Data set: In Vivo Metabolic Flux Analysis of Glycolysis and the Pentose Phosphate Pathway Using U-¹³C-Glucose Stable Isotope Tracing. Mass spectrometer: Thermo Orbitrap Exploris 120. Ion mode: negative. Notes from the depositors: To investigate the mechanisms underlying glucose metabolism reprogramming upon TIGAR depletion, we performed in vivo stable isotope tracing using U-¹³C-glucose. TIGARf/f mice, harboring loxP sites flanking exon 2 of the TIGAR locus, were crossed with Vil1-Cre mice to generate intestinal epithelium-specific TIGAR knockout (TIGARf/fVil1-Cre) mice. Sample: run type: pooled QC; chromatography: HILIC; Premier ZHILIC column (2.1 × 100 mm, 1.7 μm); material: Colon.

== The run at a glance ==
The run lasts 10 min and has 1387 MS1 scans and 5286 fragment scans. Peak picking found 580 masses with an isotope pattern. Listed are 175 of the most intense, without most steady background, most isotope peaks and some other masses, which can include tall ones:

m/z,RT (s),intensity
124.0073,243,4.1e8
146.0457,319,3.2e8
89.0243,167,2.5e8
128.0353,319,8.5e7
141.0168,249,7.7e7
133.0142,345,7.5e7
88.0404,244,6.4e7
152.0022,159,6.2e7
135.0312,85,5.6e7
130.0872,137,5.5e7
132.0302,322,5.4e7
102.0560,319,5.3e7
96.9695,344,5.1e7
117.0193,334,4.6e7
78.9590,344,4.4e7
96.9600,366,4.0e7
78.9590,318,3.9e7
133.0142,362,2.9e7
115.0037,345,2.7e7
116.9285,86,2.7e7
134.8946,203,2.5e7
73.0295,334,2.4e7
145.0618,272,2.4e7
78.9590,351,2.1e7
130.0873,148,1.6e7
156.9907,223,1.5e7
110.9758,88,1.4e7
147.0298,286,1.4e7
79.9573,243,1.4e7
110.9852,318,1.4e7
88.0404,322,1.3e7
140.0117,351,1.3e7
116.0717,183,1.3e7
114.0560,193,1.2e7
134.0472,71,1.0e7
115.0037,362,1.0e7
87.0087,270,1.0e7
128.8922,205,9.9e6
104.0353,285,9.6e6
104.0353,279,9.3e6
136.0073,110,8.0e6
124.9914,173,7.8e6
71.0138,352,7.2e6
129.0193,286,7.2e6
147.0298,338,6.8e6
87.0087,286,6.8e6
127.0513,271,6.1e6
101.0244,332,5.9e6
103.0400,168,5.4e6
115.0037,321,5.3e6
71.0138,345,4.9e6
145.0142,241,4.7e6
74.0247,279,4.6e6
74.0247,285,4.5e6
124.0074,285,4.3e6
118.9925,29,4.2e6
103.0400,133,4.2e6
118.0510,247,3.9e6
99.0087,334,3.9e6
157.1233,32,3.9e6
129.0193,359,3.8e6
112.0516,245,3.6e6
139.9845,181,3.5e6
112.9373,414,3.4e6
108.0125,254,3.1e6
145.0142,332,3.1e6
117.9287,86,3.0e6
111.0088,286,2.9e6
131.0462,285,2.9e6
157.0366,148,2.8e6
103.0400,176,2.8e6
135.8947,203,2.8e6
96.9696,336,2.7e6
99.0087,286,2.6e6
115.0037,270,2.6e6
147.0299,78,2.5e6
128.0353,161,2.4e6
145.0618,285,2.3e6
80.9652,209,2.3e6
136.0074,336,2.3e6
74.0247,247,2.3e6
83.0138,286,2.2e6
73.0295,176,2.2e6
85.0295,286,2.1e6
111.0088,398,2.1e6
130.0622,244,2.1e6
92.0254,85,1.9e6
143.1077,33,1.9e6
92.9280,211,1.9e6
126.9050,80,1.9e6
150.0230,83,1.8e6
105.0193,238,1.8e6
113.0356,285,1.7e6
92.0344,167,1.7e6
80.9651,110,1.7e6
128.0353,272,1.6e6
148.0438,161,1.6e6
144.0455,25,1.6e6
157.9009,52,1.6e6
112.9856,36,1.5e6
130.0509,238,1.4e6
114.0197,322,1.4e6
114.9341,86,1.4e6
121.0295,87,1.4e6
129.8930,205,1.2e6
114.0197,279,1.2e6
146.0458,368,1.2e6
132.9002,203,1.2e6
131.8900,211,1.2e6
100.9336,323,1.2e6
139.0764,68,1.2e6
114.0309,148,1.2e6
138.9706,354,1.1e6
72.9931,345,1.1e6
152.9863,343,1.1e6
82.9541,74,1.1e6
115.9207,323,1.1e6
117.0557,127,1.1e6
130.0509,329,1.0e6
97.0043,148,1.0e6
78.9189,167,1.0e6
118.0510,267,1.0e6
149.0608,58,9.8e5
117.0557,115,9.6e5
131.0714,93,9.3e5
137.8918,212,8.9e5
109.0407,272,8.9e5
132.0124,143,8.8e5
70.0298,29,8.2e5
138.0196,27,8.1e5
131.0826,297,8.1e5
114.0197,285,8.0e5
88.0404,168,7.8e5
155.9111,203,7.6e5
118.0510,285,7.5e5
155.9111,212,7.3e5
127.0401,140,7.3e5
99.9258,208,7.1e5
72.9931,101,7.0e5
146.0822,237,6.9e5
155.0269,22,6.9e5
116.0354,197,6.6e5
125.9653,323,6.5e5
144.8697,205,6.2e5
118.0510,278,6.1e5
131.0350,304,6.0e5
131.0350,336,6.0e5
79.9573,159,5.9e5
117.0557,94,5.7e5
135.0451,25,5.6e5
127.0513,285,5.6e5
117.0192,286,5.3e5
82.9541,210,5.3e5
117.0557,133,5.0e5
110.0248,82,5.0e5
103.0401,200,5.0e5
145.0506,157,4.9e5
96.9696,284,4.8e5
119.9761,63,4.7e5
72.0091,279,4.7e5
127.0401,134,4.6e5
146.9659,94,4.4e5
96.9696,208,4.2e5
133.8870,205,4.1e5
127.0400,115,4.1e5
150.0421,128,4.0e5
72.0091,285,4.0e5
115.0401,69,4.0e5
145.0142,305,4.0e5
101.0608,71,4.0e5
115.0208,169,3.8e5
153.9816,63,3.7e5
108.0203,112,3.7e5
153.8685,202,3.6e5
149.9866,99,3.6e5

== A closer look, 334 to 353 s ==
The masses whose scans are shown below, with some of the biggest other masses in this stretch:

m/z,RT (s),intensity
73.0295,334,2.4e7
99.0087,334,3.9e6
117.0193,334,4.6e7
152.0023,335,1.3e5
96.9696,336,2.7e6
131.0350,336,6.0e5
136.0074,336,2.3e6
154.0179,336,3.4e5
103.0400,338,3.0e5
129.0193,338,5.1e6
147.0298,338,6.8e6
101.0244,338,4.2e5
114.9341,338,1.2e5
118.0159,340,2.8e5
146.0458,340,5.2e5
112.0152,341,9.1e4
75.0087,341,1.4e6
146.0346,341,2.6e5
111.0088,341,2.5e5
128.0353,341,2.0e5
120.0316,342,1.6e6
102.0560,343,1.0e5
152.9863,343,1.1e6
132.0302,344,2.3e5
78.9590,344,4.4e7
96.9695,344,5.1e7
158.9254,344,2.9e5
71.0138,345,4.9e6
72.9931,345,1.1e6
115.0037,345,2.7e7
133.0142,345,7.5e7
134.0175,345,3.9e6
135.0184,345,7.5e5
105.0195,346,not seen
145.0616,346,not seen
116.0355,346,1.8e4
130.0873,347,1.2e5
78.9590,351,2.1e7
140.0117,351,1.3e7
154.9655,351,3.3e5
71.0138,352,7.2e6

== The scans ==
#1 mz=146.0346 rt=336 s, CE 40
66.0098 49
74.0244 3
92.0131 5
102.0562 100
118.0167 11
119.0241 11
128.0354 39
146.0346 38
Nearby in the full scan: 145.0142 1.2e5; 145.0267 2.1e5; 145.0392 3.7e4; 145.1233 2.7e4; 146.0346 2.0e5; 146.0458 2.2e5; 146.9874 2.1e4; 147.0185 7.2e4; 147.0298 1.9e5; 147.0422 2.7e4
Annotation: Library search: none. Formula: undetermined. The spectrum may be mixed.

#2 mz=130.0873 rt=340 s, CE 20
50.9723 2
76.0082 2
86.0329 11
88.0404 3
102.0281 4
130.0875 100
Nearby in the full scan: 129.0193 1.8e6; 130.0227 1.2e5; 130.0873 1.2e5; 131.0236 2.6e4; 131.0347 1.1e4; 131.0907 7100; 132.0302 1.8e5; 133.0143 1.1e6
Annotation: Tentative composition C6H12NO2-. The spectrum may be mixed.

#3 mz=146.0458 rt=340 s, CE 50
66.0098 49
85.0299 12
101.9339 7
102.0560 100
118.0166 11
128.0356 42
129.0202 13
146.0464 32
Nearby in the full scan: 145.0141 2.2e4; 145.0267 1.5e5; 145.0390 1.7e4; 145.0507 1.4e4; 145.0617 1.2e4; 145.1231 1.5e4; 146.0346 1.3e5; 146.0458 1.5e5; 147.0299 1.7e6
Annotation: [M-H]- of C5H9NO4: glutamic acid, NC(CCC(=O)O)C(=O)O. Class: Carboxylic acids and derivatives.
Chance of each structure for C5H9NO4 [M-H]-: glutamic acid, NC(CCC(=O)O)C(=O)O (0.94) | not listed (0.06)

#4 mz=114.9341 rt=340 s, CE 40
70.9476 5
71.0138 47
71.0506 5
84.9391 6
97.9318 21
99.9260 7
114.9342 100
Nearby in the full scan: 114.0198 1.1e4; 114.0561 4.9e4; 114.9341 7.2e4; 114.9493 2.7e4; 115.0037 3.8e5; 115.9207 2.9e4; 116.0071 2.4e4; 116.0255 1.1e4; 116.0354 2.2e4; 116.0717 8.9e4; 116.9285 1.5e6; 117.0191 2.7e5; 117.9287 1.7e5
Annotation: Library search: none. Formula: undetermined. The spectrum may be mixed.

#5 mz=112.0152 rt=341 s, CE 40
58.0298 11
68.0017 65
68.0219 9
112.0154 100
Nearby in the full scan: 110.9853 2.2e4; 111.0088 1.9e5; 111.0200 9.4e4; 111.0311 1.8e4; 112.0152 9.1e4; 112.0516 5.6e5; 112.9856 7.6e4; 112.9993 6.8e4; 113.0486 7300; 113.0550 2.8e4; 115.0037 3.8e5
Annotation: Likely formula C3H3N3O2 ([M-H]-, ion C3H2N3O2-).

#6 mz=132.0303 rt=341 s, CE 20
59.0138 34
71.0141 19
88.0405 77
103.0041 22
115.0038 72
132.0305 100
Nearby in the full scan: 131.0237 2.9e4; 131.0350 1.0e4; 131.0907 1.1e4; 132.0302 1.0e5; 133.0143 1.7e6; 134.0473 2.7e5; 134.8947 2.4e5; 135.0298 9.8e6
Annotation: [M-H]- of C4H7NO4: Aspartic acid, NC(CC(=O)O)C(=O)O. Class: Carboxylic acids and derivatives.
Chance of each structure for C4H7NO4 [M-H]-: Aspartic acid, NC(CC(=O)O)C(=O)O (0.93) | not listed (0.07)

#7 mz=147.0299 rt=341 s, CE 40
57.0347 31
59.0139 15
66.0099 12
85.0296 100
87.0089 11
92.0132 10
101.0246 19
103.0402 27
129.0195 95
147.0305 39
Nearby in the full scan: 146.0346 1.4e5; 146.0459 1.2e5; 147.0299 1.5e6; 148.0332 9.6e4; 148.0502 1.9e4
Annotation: Composition C5H7O5-; not identified further. Class: Hydroxy acids and derivatives.

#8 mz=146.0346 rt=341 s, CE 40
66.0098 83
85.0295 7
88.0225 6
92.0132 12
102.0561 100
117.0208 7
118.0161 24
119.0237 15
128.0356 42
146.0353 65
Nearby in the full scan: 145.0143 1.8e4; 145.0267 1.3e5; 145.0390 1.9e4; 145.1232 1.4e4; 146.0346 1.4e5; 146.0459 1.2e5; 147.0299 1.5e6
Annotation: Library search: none. Formula: undetermined. Small ions: 85.0295 C4H5O2-. The spectrum may be mixed.

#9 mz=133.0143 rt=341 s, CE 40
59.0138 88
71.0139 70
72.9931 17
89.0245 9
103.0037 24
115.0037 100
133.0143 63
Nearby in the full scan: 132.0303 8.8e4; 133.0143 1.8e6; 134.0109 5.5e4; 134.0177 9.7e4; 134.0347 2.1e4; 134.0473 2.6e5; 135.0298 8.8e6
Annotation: [M-H]-, C4H6O5, OC(CC(=O)O)C(=O)O, Malic acid [level 2]. Belongs to Hydroxy acids and derivatives.

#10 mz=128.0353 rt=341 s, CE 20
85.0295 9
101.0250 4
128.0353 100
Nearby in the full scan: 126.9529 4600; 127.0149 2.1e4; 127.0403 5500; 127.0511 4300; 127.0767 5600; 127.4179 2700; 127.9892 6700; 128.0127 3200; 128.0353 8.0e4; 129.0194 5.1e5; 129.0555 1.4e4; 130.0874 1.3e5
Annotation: Composition C5H6NO3-; not identified further. A better scan would help confirm this.

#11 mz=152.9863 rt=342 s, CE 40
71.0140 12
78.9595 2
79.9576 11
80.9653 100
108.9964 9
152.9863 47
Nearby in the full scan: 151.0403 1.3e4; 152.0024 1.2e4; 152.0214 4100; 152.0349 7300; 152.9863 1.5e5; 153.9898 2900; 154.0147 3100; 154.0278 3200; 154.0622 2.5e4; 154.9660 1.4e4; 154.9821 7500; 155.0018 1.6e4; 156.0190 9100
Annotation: [M-H]- of C3H6O5S; best candidate, uncertain: 3-Sulfopropanoic acid, O=C(O)CCS(=O)(=O)O. Class: Organic sulfonic acids and derivatives.
Chance of each structure for C3H6O5S [M-H]-: 3-Sulfopropanoic acid, O=C(O)CCS(=O)(=O)O (0.58) | 3-hydroxy-2-oxopropane-1-sulfonic acid, O=C(CO)CS(=O)(=O)O (0.05) | not listed (0.37)

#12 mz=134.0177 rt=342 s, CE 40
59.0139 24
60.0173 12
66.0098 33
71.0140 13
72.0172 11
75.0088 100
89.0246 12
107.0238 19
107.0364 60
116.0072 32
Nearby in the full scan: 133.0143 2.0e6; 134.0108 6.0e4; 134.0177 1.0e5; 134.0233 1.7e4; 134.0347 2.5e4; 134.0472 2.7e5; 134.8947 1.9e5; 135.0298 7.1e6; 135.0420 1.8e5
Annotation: Composition C4H5O5-; not identified further. What was isolated is the M+1 isotope of that ion. The spectrum may be mixed.

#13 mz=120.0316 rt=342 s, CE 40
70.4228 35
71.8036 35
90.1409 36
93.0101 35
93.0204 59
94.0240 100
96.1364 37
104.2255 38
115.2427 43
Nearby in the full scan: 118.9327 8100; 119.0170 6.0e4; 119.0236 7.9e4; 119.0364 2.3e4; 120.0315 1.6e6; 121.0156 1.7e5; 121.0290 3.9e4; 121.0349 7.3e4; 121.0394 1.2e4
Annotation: Likely formula C4H3N5 ([M-H]-, ion C4H2N5-). Some main peaks are unassigned, so the spectrum may be mixed.

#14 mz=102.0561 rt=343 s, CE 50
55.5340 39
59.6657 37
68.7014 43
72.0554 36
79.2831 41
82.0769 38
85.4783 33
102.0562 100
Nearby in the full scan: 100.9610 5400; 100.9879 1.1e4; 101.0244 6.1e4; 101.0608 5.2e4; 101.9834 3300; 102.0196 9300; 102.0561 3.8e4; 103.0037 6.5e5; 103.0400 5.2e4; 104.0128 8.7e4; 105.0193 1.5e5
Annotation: Tentative composition C4H8NO2-. A better scan would help confirm this. Some main peaks are unassigned, so the spectrum may be mixed.

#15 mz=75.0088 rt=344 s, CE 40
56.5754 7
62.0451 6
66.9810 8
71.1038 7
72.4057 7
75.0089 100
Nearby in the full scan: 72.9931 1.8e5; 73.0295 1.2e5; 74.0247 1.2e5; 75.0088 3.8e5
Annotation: Tentative composition C2H3O3-.

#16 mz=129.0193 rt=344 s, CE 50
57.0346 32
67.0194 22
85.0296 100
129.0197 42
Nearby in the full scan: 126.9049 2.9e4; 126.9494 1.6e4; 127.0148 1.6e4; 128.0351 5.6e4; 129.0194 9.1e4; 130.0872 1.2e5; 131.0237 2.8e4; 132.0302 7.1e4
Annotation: Elutes with scan 7, which has this ion among its fragments, so it may be a piece broken off in the ion source. From this scan alone: Composition C5H5O4-; not identified further.

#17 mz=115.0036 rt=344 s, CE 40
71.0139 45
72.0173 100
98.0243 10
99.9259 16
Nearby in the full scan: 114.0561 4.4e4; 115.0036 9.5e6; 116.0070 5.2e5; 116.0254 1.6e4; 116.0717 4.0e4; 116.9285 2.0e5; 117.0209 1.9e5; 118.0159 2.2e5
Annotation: Comes out with scan 9, and together they fit one molecule, C4H6O5, as [M-H]- there and [M-H-H2O]- here. That would make the ion C4H3O4-.

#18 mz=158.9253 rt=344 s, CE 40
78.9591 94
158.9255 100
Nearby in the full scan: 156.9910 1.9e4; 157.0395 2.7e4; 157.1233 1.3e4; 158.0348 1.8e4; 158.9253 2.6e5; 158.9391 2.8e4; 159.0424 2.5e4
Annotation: Likely inorganic or metal-containing ion.

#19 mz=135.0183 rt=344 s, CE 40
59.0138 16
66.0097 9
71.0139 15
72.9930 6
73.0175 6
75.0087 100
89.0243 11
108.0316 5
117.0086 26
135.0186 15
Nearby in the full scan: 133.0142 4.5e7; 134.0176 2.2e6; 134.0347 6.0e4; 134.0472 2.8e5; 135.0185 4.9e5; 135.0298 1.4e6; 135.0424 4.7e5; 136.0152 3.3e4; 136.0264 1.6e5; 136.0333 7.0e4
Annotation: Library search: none. Formula: undetermined. Small ions: 89.0243 C3H5O3-, 75.0087 C2H3O3-, 72.9930 C2HO3-, 71.0139 C3H3O2-, 59.0138 C2H3O2-. The spectrum may be mixed.

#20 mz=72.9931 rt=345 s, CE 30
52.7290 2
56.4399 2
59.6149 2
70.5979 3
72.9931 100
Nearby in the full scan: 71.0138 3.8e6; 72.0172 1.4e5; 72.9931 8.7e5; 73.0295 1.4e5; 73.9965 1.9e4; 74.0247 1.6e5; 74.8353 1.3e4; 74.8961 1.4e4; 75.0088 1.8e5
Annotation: Comes out with scan 9, which has this ion among its fragments, so it may be a piece broken off in the ion source. Going by this scan only: Composition C2HO3-; not identified further. Another ion of the same compound would help confirm this.

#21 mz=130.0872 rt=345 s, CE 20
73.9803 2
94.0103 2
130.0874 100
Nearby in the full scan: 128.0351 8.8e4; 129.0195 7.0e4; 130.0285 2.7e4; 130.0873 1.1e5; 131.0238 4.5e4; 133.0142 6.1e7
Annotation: Composition C6H12NO2-; not identified further. A better scan would help confirm this.

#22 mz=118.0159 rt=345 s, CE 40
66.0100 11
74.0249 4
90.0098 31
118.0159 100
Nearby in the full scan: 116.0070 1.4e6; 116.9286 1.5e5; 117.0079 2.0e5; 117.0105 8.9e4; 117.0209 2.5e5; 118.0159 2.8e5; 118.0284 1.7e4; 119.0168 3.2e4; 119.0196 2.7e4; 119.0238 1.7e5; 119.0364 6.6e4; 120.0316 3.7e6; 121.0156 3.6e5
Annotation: Composition C4N5-; not identified further.

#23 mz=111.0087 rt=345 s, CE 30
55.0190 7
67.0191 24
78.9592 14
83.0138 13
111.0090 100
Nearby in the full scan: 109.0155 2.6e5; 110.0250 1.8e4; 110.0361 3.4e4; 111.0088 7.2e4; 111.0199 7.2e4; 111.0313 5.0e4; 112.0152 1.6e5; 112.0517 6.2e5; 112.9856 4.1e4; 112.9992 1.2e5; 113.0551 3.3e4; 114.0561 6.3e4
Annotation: Likely formula C5H4O3 ([M-H]-, ion C5H3O3-).
Chance of each structure for C5H4O3 [M-H]-: O=C1C=CC(=CO)O1 (in silico) (0.14) | 3-hydroxy-2H-pyran-2-one, O=c1occcc1O (0.08) | Citraconic anhydride, CC1=CC(=O)OC1=O (0.05) | not listed (0.73)

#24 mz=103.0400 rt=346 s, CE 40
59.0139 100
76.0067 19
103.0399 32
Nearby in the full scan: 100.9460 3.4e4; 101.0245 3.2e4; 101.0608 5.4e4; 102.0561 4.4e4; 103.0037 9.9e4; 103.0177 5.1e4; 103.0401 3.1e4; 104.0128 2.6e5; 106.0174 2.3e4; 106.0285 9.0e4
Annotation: Appears at about the same time as scan 7, whose fragments include this mass, so it may be a piece broken off in the ion source. Without that clue: Composition C4H7O3-; not identified further. A better scan would help confirm this. The spectrum may be mixed.

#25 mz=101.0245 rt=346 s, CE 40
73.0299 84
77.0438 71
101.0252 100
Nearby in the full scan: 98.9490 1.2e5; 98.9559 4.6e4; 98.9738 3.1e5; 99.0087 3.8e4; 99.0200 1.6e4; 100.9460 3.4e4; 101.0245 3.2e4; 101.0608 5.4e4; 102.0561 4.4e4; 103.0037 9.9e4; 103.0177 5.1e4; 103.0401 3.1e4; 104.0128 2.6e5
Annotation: Composition C4H5O3-; not identified further. A better scan would help confirm this. The spectrum may be mixed.

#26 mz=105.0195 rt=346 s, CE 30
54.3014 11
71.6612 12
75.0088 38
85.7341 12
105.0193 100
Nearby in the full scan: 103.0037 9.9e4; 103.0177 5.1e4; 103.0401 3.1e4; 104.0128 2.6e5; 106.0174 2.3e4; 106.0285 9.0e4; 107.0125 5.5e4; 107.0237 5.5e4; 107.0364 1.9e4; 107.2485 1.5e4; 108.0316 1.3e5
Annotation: Composition C3H5O4-; not identified further. Class: Organooxygen compounds. A better scan would help confirm this.

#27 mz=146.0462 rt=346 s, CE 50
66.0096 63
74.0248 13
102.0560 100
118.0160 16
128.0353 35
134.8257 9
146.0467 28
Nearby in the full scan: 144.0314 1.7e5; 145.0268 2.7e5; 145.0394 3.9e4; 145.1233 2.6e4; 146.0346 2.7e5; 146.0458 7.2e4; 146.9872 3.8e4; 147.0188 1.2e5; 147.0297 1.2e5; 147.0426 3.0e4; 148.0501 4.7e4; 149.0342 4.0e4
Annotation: [M-H]- of C5H9NO4: glutamic acid, NC(CCC(=O)O)C(=O)O. Class: Carboxylic acids and derivatives.
Chance of each structure for C5H9NO4 [M-H]-: glutamic acid, NC(CCC(=O)O)C(=O)O (0.94) | not listed (0.06)

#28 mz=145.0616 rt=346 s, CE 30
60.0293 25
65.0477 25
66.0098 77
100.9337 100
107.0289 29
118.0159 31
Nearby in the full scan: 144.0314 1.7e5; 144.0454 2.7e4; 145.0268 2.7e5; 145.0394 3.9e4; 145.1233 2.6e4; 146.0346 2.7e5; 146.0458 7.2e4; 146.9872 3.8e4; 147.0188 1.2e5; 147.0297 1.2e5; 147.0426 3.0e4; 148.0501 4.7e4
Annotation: Tentative composition C5H9N2O3-. A better scan would help confirm this.

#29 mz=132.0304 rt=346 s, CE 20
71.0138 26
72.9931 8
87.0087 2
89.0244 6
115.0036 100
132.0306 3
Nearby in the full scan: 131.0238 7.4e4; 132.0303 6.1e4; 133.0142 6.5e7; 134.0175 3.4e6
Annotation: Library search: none. Formula: undetermined. Mass differences fit NH3 to 115.0036. Small ions: 115.0036 C4H3O4-, 89.0244 C3H5O3-, 72.9931 C2HO3-, 71.0138 C3H3O2-.

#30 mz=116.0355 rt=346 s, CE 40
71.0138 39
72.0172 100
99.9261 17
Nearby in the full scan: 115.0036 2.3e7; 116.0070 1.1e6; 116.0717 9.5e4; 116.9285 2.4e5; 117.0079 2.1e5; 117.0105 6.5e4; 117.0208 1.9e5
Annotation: Tentative composition C4H6NO3-. The spectrum may be mixed.

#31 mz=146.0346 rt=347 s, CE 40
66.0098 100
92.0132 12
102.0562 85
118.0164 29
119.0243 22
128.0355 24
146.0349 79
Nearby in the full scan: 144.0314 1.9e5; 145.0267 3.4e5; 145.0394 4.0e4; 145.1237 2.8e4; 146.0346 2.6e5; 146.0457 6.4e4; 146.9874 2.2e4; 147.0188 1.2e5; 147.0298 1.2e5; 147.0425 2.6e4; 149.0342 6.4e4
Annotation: Tentative composition C7H4N3O-.

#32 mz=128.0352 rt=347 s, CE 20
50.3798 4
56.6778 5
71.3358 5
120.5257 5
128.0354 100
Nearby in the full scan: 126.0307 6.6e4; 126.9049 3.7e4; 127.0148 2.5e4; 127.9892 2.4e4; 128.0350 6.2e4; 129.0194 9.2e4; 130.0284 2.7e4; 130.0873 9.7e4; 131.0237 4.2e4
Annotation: Composition C5H6NO3-; not identified further. A better scan would help confirm this.

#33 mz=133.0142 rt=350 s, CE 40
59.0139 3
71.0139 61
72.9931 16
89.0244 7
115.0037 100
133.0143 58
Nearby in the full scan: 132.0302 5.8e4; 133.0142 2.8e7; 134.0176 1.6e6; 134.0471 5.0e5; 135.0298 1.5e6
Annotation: Neutral formula C4H6O5 ([M-H]-); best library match Malic acid, SMILES C(C(=O)O)C(O)C(=O)O. Compound class: Organic acids and derivatives / Hydroxy acids and derivatives.

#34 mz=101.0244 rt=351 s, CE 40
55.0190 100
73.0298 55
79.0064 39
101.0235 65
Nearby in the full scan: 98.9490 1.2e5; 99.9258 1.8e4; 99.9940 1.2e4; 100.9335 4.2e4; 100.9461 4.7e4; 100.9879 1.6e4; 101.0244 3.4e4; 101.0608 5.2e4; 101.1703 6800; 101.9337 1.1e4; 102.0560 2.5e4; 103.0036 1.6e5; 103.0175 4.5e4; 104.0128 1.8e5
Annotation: Composition C4H5O3-; not identified further.

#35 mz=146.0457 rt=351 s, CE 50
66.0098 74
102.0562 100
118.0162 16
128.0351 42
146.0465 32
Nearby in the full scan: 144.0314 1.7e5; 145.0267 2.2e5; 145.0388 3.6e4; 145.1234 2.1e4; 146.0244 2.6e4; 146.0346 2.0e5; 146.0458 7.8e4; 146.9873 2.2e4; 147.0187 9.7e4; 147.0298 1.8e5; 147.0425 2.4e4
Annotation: [M-H]- of C5H9NO4: glutamic acid, NC(CCC(=O)O)C(=O)O. Class: Carboxylic acids and derivatives.
Chance of each structure for C5H9NO4 [M-H]-: glutamic acid, NC(CCC(=O)O)C(=O)O (0.95) | not listed (0.05)

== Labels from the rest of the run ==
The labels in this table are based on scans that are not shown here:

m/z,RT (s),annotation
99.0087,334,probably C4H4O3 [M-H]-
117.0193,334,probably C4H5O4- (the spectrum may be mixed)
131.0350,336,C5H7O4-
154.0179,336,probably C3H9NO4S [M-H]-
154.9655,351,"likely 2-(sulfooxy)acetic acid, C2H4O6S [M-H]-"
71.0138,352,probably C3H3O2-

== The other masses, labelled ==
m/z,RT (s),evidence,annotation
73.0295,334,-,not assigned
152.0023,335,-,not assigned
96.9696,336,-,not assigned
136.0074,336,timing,probably [M-H-H2O]- of the molecule that gives 154.0179 (C3H9NO4S)
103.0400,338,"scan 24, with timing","C4H7O3-, probably an in-source fragment of the molecule that gives 147.0298 (C5H7O5-)"
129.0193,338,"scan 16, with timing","C5H5O4-, probably an in-source fragment of the molecule that gives 147.0298 (C5H7O5-)"
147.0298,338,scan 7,C5H7O5-
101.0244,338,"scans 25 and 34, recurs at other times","probably C4H5O3- (the spectrum may be mixed) (perhaps background, or a peak's tail)"
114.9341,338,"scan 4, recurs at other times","not assigned (perhaps background, or a peak's tail)"
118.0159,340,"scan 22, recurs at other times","probably C4N5- (perhaps background, or a peak's tail)"
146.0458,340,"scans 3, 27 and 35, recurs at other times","glutamic acid, C5H9NO4 [M-H]- (perhaps background, or a peak's tail)"
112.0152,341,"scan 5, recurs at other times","probably C3H3N3O2 [M-H]- (perhaps background, or a peak's tail)"
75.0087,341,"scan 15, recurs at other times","tentatively C2H3O3- (perhaps background, or a peak's tail)"
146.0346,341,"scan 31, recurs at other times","tentatively C7H4N3O- (perhaps background, or a peak's tail)"
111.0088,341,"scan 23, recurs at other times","probably C5H4O3 [M-H]- (perhaps background, or a peak's tail)"
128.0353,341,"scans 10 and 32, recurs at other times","probably C5H6NO3- (perhaps background, or a peak's tail)"
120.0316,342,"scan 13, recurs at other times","probably C4H3N5 [M-H]- (the spectrum may be mixed) (perhaps background, or a peak's tail)"
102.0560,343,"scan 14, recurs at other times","tentatively C4H8NO2- (the spectrum may be mixed) (perhaps background, or a peak's tail)"
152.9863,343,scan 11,"tentatively 3-Sulfopropanoic acid, C3H6O5S [M-H]-"
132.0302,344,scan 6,"Aspartic acid, C4H7NO4 [M-H]-"
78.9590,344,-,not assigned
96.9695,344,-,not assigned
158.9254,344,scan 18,probably an inorganic or metal-containing ion
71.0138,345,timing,probably an in-source fragment of the molecule that gives 133.0142 (putatively Malic acid)
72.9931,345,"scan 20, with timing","C2HO3-, probably an in-source fragment of the molecule that gives 133.0142 (putatively Malic acid)"
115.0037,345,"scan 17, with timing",probably [M-H-H2O]- of the molecule that gives 133.0142 (putatively Malic acid)
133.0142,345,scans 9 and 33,"putatively Malic acid, C4H6O5 [M-H]-"
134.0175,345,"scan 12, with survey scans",probably an isotope peak of 133.0142
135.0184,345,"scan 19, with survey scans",probably an isotope peak of 133.0142
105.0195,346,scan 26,"probably C3H5O4- (not in the survey scan, so doubtful)"
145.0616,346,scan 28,"tentatively C5H9N2O3- (not in the survey scan, so doubtful)"
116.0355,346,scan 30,tentatively C4H6NO3- (the spectrum may be mixed)
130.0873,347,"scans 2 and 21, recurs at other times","tentatively C6H12NO2- (the spectrum may be mixed) (perhaps background, or a peak's tail)"
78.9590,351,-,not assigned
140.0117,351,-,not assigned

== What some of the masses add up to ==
- At 336 s, 2 masses probably come from one molecule, C3H9NO4S: 154.0179 [M-H]- and 136.0074 [M-H-H2O]-.
- At 345 s, 4 masses probably come from one molecule, putatively Malic acid (C4H6O5): 133.0142 [M-H]-, 115.0037 [M-H-H2O]-, 71.0138 fragment and 72.9931 fragment.